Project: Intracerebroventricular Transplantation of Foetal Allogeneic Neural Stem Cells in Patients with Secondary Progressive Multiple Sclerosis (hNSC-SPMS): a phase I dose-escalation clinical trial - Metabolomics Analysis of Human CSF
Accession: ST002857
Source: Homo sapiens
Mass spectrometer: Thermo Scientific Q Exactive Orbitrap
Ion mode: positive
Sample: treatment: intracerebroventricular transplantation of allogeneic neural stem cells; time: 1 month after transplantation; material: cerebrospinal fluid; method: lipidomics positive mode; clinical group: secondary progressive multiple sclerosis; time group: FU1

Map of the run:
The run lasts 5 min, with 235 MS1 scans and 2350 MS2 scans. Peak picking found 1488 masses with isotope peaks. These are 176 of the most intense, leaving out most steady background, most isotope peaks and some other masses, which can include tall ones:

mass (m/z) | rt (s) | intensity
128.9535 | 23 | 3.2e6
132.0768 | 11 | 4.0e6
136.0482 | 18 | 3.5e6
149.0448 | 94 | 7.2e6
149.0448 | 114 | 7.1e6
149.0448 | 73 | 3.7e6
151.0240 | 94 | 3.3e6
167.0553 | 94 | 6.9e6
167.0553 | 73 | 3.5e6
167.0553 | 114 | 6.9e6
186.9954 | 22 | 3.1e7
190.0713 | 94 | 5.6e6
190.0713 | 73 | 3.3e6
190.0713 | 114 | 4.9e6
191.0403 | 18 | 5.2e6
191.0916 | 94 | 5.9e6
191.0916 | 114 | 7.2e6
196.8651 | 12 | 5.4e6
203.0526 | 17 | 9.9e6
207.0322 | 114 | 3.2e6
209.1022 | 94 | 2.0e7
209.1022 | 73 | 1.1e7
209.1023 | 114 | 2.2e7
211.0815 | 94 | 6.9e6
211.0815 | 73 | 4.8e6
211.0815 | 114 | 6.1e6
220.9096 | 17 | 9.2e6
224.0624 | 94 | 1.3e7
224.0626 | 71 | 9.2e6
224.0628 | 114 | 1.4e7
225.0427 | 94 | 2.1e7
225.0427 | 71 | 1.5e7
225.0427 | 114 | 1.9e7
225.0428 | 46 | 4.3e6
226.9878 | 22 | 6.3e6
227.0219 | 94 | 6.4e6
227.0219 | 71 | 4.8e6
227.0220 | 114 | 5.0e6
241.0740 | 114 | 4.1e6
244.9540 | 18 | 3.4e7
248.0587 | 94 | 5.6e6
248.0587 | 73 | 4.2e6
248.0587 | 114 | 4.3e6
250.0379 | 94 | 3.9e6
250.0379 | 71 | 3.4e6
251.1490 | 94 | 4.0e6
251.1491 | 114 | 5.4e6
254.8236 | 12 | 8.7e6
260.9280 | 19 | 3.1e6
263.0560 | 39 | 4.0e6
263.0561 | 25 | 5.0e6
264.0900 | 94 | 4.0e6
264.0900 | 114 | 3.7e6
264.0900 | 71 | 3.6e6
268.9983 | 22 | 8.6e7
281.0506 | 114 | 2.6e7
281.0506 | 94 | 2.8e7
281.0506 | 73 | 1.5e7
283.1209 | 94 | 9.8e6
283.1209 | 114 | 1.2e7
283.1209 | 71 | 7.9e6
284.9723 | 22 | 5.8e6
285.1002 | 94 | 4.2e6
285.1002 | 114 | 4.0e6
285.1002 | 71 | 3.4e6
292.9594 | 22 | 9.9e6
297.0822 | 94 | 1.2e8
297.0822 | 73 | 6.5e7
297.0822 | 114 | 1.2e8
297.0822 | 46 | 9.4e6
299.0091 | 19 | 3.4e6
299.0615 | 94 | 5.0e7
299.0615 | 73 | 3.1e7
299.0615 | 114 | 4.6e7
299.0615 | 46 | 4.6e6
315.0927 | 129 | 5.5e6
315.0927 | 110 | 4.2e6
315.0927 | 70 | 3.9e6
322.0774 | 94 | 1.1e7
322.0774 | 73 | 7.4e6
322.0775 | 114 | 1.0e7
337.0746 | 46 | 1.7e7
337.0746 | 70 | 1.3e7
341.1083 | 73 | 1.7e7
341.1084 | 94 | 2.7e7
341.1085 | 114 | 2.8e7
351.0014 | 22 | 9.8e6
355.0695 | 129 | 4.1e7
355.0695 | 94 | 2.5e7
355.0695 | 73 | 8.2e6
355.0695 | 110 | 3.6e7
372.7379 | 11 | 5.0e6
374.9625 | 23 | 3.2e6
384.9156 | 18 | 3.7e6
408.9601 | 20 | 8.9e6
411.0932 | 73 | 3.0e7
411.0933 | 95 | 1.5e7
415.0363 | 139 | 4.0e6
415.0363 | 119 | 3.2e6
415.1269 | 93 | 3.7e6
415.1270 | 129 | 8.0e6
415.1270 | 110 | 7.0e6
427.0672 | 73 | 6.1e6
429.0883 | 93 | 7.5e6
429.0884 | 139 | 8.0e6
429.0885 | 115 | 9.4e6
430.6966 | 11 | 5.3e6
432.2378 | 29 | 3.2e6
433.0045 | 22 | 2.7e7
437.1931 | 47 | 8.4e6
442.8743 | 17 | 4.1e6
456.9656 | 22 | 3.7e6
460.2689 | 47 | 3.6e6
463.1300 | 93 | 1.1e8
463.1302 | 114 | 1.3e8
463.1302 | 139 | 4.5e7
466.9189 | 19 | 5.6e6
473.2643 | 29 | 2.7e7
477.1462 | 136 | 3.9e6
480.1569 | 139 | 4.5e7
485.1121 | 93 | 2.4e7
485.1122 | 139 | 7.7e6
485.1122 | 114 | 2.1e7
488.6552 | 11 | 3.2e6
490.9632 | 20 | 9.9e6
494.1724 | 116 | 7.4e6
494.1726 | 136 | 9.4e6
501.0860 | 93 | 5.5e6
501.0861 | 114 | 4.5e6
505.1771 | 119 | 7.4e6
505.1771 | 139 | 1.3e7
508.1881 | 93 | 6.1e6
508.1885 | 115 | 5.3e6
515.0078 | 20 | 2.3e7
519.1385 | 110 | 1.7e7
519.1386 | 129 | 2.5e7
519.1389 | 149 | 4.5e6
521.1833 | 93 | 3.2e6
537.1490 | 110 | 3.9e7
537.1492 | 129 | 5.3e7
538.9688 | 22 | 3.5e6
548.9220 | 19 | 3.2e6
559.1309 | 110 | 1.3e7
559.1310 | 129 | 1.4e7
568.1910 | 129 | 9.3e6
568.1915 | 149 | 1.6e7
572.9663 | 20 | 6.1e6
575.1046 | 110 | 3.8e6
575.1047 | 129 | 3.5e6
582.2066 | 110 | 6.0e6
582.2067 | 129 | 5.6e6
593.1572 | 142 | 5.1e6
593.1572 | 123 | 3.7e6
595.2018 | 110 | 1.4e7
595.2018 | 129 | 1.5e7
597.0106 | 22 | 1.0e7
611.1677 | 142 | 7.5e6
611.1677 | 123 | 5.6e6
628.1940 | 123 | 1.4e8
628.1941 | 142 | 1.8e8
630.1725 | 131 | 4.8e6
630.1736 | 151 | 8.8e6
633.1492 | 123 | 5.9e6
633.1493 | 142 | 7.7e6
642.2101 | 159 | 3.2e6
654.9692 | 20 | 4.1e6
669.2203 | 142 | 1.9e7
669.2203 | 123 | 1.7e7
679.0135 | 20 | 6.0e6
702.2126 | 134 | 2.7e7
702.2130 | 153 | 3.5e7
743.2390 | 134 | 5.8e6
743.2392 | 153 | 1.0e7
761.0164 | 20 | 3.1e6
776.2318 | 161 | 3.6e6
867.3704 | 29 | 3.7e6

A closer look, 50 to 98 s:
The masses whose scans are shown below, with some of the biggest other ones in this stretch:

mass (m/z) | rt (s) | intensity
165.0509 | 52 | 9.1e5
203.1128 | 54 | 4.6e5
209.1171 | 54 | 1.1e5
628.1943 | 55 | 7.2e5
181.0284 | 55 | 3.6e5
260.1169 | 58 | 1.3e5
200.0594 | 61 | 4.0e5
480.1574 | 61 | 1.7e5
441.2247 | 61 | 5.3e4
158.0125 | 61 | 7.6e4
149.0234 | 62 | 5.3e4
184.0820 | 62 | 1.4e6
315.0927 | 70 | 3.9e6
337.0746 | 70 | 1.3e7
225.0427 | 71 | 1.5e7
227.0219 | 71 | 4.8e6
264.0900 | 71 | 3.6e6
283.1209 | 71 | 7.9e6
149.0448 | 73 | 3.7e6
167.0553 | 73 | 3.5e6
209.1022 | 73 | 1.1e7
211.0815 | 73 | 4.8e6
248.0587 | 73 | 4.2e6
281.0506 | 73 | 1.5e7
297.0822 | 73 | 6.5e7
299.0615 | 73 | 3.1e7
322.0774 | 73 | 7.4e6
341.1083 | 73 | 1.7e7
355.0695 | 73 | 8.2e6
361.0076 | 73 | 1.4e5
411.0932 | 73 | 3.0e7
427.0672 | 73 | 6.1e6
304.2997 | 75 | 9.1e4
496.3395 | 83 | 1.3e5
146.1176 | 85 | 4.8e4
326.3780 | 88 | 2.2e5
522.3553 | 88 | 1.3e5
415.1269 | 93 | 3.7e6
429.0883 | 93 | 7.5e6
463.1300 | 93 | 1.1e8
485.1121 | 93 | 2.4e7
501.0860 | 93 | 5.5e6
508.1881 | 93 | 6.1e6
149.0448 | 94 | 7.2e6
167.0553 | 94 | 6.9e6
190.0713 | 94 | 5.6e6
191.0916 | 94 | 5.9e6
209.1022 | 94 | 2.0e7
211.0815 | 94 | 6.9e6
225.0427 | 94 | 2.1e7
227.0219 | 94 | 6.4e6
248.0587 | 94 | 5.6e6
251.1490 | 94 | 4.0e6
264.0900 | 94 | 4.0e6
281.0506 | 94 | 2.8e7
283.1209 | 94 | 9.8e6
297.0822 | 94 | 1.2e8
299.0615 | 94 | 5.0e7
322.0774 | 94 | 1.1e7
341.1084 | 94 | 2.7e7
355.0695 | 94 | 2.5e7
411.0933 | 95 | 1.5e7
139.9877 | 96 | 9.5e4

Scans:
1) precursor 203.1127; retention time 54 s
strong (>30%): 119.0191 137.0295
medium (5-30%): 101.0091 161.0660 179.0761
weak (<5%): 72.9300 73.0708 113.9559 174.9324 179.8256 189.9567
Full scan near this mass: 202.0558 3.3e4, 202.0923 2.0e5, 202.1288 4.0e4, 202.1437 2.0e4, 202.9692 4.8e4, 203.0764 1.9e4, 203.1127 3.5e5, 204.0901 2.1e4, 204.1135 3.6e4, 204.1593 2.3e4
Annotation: Reads as magnesium adduct ion (MgC8H19O4+). Confidence 0.80.

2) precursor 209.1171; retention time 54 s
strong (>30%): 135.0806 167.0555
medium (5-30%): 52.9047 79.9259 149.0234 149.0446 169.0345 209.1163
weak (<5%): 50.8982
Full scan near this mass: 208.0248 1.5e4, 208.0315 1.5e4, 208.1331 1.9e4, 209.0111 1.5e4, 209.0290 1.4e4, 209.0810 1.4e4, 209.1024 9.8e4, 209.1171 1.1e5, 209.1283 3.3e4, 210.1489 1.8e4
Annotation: Composition C12H17O3+; not identified further. Possibly formed in the source. Much of the strong signal is not assigned to this ion. The spectrum may be mixed.

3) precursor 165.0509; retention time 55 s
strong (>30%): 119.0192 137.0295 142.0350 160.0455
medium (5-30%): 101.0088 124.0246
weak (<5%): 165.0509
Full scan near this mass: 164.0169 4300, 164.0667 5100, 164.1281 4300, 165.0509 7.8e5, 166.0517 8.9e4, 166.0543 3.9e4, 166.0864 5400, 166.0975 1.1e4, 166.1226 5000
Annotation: Reads as magnesium adduct ion (MgC6H9N2O2+). Confidence 0.94.

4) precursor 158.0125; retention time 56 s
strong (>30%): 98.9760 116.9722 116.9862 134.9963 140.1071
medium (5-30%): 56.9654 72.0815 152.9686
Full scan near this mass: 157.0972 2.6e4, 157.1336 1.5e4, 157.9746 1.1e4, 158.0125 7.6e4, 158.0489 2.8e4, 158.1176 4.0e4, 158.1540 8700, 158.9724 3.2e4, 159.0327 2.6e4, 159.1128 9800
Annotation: Likely inorganic or metal-containing ion. Confidence 0.80. The spectrum may be mixed.

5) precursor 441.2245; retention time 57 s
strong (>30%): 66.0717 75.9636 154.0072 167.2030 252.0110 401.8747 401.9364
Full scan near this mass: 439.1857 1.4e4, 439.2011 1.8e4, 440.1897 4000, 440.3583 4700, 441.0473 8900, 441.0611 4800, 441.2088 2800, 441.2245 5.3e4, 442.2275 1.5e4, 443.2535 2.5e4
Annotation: Best ion formula, uncertain: C24H34NaO6+. Another ion of the same compound would help confirm this. Much of the strong signal is not assigned to this ion.

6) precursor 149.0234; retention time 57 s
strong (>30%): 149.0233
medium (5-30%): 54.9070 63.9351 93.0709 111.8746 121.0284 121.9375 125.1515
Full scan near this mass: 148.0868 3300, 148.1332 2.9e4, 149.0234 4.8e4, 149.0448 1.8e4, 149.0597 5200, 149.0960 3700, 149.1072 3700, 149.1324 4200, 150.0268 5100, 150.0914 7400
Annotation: Best ion formula, uncertain: C8H5O3+.

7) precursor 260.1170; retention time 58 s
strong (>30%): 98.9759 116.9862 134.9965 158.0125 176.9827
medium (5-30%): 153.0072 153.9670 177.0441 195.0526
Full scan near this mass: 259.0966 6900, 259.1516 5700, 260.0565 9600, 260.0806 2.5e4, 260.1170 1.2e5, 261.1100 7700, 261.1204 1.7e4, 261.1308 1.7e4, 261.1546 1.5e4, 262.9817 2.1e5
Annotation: Reads as calcium adduct ion (CaC10H22NO4+). Confidence 0.93.

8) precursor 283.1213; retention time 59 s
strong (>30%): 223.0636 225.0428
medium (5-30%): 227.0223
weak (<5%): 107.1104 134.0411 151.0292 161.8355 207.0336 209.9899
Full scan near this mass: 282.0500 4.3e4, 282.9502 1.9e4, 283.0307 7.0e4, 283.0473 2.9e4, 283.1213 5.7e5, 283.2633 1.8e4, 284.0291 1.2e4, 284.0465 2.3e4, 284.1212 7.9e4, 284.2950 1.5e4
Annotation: Likely siloxane background ion. Confidence 0.95.

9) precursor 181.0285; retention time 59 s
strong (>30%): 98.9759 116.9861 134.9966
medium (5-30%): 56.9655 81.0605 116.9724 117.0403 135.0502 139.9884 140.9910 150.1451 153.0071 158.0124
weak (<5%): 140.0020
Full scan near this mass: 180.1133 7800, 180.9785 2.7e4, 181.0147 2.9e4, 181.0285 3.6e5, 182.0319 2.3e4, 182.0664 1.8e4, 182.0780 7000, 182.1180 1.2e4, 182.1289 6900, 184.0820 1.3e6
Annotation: Likely inorganic or metal-containing ion. Confidence 0.80.

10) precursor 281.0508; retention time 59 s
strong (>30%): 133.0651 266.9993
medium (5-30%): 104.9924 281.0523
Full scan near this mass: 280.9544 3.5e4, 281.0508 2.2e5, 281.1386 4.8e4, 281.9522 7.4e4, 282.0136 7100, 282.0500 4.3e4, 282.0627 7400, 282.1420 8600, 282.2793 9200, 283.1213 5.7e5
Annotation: Likely siloxane background ion. A better scan would help confirm this. Confidence 0.93.

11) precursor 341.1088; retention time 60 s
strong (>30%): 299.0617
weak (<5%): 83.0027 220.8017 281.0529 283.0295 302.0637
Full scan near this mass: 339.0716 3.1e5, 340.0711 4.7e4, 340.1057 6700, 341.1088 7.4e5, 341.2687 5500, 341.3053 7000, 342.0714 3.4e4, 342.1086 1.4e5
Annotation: Likely siloxane background ion. Confidence 0.95.

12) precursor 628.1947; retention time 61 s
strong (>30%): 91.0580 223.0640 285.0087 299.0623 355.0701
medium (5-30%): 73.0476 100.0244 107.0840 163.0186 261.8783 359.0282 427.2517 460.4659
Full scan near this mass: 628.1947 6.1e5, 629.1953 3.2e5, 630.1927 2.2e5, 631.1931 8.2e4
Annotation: Likely siloxane background ion. Confidence 0.95.

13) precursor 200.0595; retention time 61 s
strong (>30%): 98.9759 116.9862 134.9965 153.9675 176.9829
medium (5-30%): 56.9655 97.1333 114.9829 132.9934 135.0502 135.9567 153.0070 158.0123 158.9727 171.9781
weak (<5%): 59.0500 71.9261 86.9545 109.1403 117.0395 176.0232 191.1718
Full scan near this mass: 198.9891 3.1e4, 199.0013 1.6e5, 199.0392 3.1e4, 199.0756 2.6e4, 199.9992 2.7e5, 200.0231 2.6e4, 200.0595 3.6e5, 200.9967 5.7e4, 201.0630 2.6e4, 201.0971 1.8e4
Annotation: Reads as calcium adduct ion (CaC8H13N2Na+). Confidence 0.68. The spectrum may be mixed.

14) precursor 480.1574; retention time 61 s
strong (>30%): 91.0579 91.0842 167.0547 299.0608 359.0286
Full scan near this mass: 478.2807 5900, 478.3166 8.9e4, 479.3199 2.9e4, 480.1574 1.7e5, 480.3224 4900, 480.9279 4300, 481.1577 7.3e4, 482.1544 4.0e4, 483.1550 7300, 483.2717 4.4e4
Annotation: Likely siloxane background ion. Confidence 0.95.

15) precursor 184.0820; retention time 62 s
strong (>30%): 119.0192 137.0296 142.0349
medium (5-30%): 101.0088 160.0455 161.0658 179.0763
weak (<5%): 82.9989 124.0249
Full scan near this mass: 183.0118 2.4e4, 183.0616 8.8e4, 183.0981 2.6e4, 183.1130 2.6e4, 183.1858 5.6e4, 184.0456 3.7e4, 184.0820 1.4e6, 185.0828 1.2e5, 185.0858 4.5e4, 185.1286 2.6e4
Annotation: Reads as magnesium adduct ion (MgC7H14NO3+). Confidence 0.67.

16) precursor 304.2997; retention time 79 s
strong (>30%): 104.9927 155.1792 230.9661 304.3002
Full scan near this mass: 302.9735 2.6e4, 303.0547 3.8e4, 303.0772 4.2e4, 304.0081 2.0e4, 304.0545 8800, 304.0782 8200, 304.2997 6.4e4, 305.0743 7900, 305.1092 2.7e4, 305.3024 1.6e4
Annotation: Best ion formula, uncertain: C21H38N+. Much of the strong signal is not assigned to this ion.

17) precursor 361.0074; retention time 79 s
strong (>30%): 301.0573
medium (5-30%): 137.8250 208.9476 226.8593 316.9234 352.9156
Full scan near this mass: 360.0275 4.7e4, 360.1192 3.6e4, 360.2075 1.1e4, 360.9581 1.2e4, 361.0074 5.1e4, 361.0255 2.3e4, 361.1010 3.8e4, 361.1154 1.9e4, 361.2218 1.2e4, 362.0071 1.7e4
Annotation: Likely inorganic or metal-containing ion. Confidence 0.65. The spectrum may be mixed.

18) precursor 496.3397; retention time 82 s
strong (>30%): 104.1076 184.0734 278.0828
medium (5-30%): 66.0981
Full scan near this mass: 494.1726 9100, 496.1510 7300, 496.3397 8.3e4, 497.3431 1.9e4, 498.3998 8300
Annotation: Composition C24H51NO7P+; not identified further. Confidence 1.00.
Peaks: 104.1076 C5H14NO+; 184.0734 C5H15NO4P+

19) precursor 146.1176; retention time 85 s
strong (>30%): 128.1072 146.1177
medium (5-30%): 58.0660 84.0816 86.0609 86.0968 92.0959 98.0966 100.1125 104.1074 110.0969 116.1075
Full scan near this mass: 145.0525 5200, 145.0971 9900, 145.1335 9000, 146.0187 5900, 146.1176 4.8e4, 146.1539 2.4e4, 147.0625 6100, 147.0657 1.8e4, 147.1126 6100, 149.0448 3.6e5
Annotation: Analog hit: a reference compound | CCCNC(C(=O)O)C(C)O | [M+H]+ | delta -15.9949 | -O. Likely C7H15NO2, observed as [M+H]+. Treat the relationship as a lead only.
Peaks: 58.0660 C3H8N+ loss of C4H8O2; 86.0609 C4H8NO+ loss of C3H8O; 98.0966 C6H12N+ loss of CH4O2; 100.1125 C6H14N+ loss of CH2O2; 110.0969 C7H12N+ loss of 2 H2O; 116.1075 C6H14NO+ loss of CH2O; 128.1072 C7H14NO+ loss of H2O; 146.1177 C7H16NO2+ precursor

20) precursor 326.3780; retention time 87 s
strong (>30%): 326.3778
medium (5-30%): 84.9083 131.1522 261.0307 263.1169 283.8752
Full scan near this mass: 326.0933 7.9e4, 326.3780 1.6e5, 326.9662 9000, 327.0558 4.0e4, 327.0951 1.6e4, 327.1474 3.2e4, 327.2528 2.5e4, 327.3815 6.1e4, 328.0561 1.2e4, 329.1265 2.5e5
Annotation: Best ion formula, uncertain: C22H48N+.

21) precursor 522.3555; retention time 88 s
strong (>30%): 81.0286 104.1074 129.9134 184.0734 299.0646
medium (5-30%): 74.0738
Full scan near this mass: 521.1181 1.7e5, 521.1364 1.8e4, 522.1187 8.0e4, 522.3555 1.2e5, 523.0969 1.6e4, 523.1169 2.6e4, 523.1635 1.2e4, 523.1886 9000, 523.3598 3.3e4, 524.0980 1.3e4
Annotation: Fragments are those of a lysophosphatidylcholine. Mass fits LPC 18:1, C26H52NO7P, as [M+H]+.
Peaks: 104.1074 C5H14NO+; 184.0734 C5H15NO4P+

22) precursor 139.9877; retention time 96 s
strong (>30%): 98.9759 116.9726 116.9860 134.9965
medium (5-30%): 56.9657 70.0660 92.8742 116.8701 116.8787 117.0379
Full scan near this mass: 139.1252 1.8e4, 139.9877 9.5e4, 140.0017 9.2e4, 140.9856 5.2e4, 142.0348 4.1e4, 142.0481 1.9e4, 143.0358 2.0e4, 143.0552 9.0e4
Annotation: Likely inorganic or metal-containing ion. Confidence 0.80.

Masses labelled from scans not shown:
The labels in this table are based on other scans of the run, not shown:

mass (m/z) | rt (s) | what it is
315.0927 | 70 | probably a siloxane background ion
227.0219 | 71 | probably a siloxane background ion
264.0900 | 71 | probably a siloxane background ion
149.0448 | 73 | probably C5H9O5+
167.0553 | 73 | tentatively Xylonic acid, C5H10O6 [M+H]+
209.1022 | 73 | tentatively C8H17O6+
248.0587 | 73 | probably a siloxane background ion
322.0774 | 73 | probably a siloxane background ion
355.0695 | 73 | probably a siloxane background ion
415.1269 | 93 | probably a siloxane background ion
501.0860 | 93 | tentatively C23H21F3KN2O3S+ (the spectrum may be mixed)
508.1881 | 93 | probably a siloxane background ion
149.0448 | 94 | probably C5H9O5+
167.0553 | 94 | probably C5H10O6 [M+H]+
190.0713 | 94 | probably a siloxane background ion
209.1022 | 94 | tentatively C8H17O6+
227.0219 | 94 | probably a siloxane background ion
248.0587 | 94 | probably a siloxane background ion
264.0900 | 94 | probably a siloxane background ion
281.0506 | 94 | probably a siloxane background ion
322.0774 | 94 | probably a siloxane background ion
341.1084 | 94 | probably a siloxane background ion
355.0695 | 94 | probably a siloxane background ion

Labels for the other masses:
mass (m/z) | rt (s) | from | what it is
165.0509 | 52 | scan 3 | probably a magnesium adduct ion
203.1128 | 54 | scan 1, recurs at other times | probably a magnesium adduct ion (perhaps background, or a peak's tail)
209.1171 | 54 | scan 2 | probably C12H17O3+ (the spectrum may be mixed)
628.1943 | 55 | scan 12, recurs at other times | probably a siloxane background ion (perhaps background, or a peak's tail)
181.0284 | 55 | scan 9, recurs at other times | probably an inorganic or metal-containing ion (perhaps background, or a peak's tail)
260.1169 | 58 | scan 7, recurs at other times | probably a calcium adduct ion (perhaps background, or a peak's tail)
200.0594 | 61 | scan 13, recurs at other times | probably a calcium adduct ion (perhaps background, or a peak's tail)
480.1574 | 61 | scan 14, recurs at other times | probably a siloxane background ion (perhaps background, or a peak's tail)
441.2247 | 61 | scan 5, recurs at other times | tentatively C24H34NaO6+ (the spectrum may be mixed) (perhaps background, or a peak's tail)
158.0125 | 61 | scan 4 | probably an inorganic or metal-containing ion
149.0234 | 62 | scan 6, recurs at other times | tentatively C8H5O3+ (perhaps background, or a peak's tail)
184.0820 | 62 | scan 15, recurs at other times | probably a magnesium adduct ion (perhaps background, or a peak's tail)
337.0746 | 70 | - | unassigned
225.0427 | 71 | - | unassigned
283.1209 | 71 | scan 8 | probably a siloxane background ion
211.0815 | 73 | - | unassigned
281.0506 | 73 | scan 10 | probably a siloxane background ion
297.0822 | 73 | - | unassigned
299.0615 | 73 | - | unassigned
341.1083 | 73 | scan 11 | probably a siloxane background ion
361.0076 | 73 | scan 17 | probably an inorganic or metal-containing ion
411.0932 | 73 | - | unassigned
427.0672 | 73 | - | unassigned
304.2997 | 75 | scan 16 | tentatively C21H38N+ (the spectrum may be mixed)
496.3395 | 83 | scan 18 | C24H51NO7P+
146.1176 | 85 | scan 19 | probably C7H15NO2 [M+H]+
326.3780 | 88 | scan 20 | tentatively C22H48N+
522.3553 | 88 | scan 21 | LPC 18:1, C26H52NO7P [M+H]+
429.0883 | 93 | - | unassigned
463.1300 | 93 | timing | probably [M+H]+ of the molecule that gives 501.0860 (tentatively C23H21F3N2O3S)
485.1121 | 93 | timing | probably [M+Na]+ of the molecule that gives 501.0860 (tentatively C23H21F3N2O3S)
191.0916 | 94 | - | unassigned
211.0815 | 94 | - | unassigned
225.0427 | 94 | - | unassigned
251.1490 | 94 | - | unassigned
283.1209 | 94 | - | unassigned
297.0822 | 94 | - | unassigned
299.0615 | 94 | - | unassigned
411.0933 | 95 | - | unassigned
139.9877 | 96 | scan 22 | probably an inorganic or metal-containing ion

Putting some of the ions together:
- At 93 s, 3 masses probably come from one molecule, C23H21F3N2O3S: 501.0860 [M+K]+, 463.1300 [M+H]+ and 485.1121 [M+Na]+.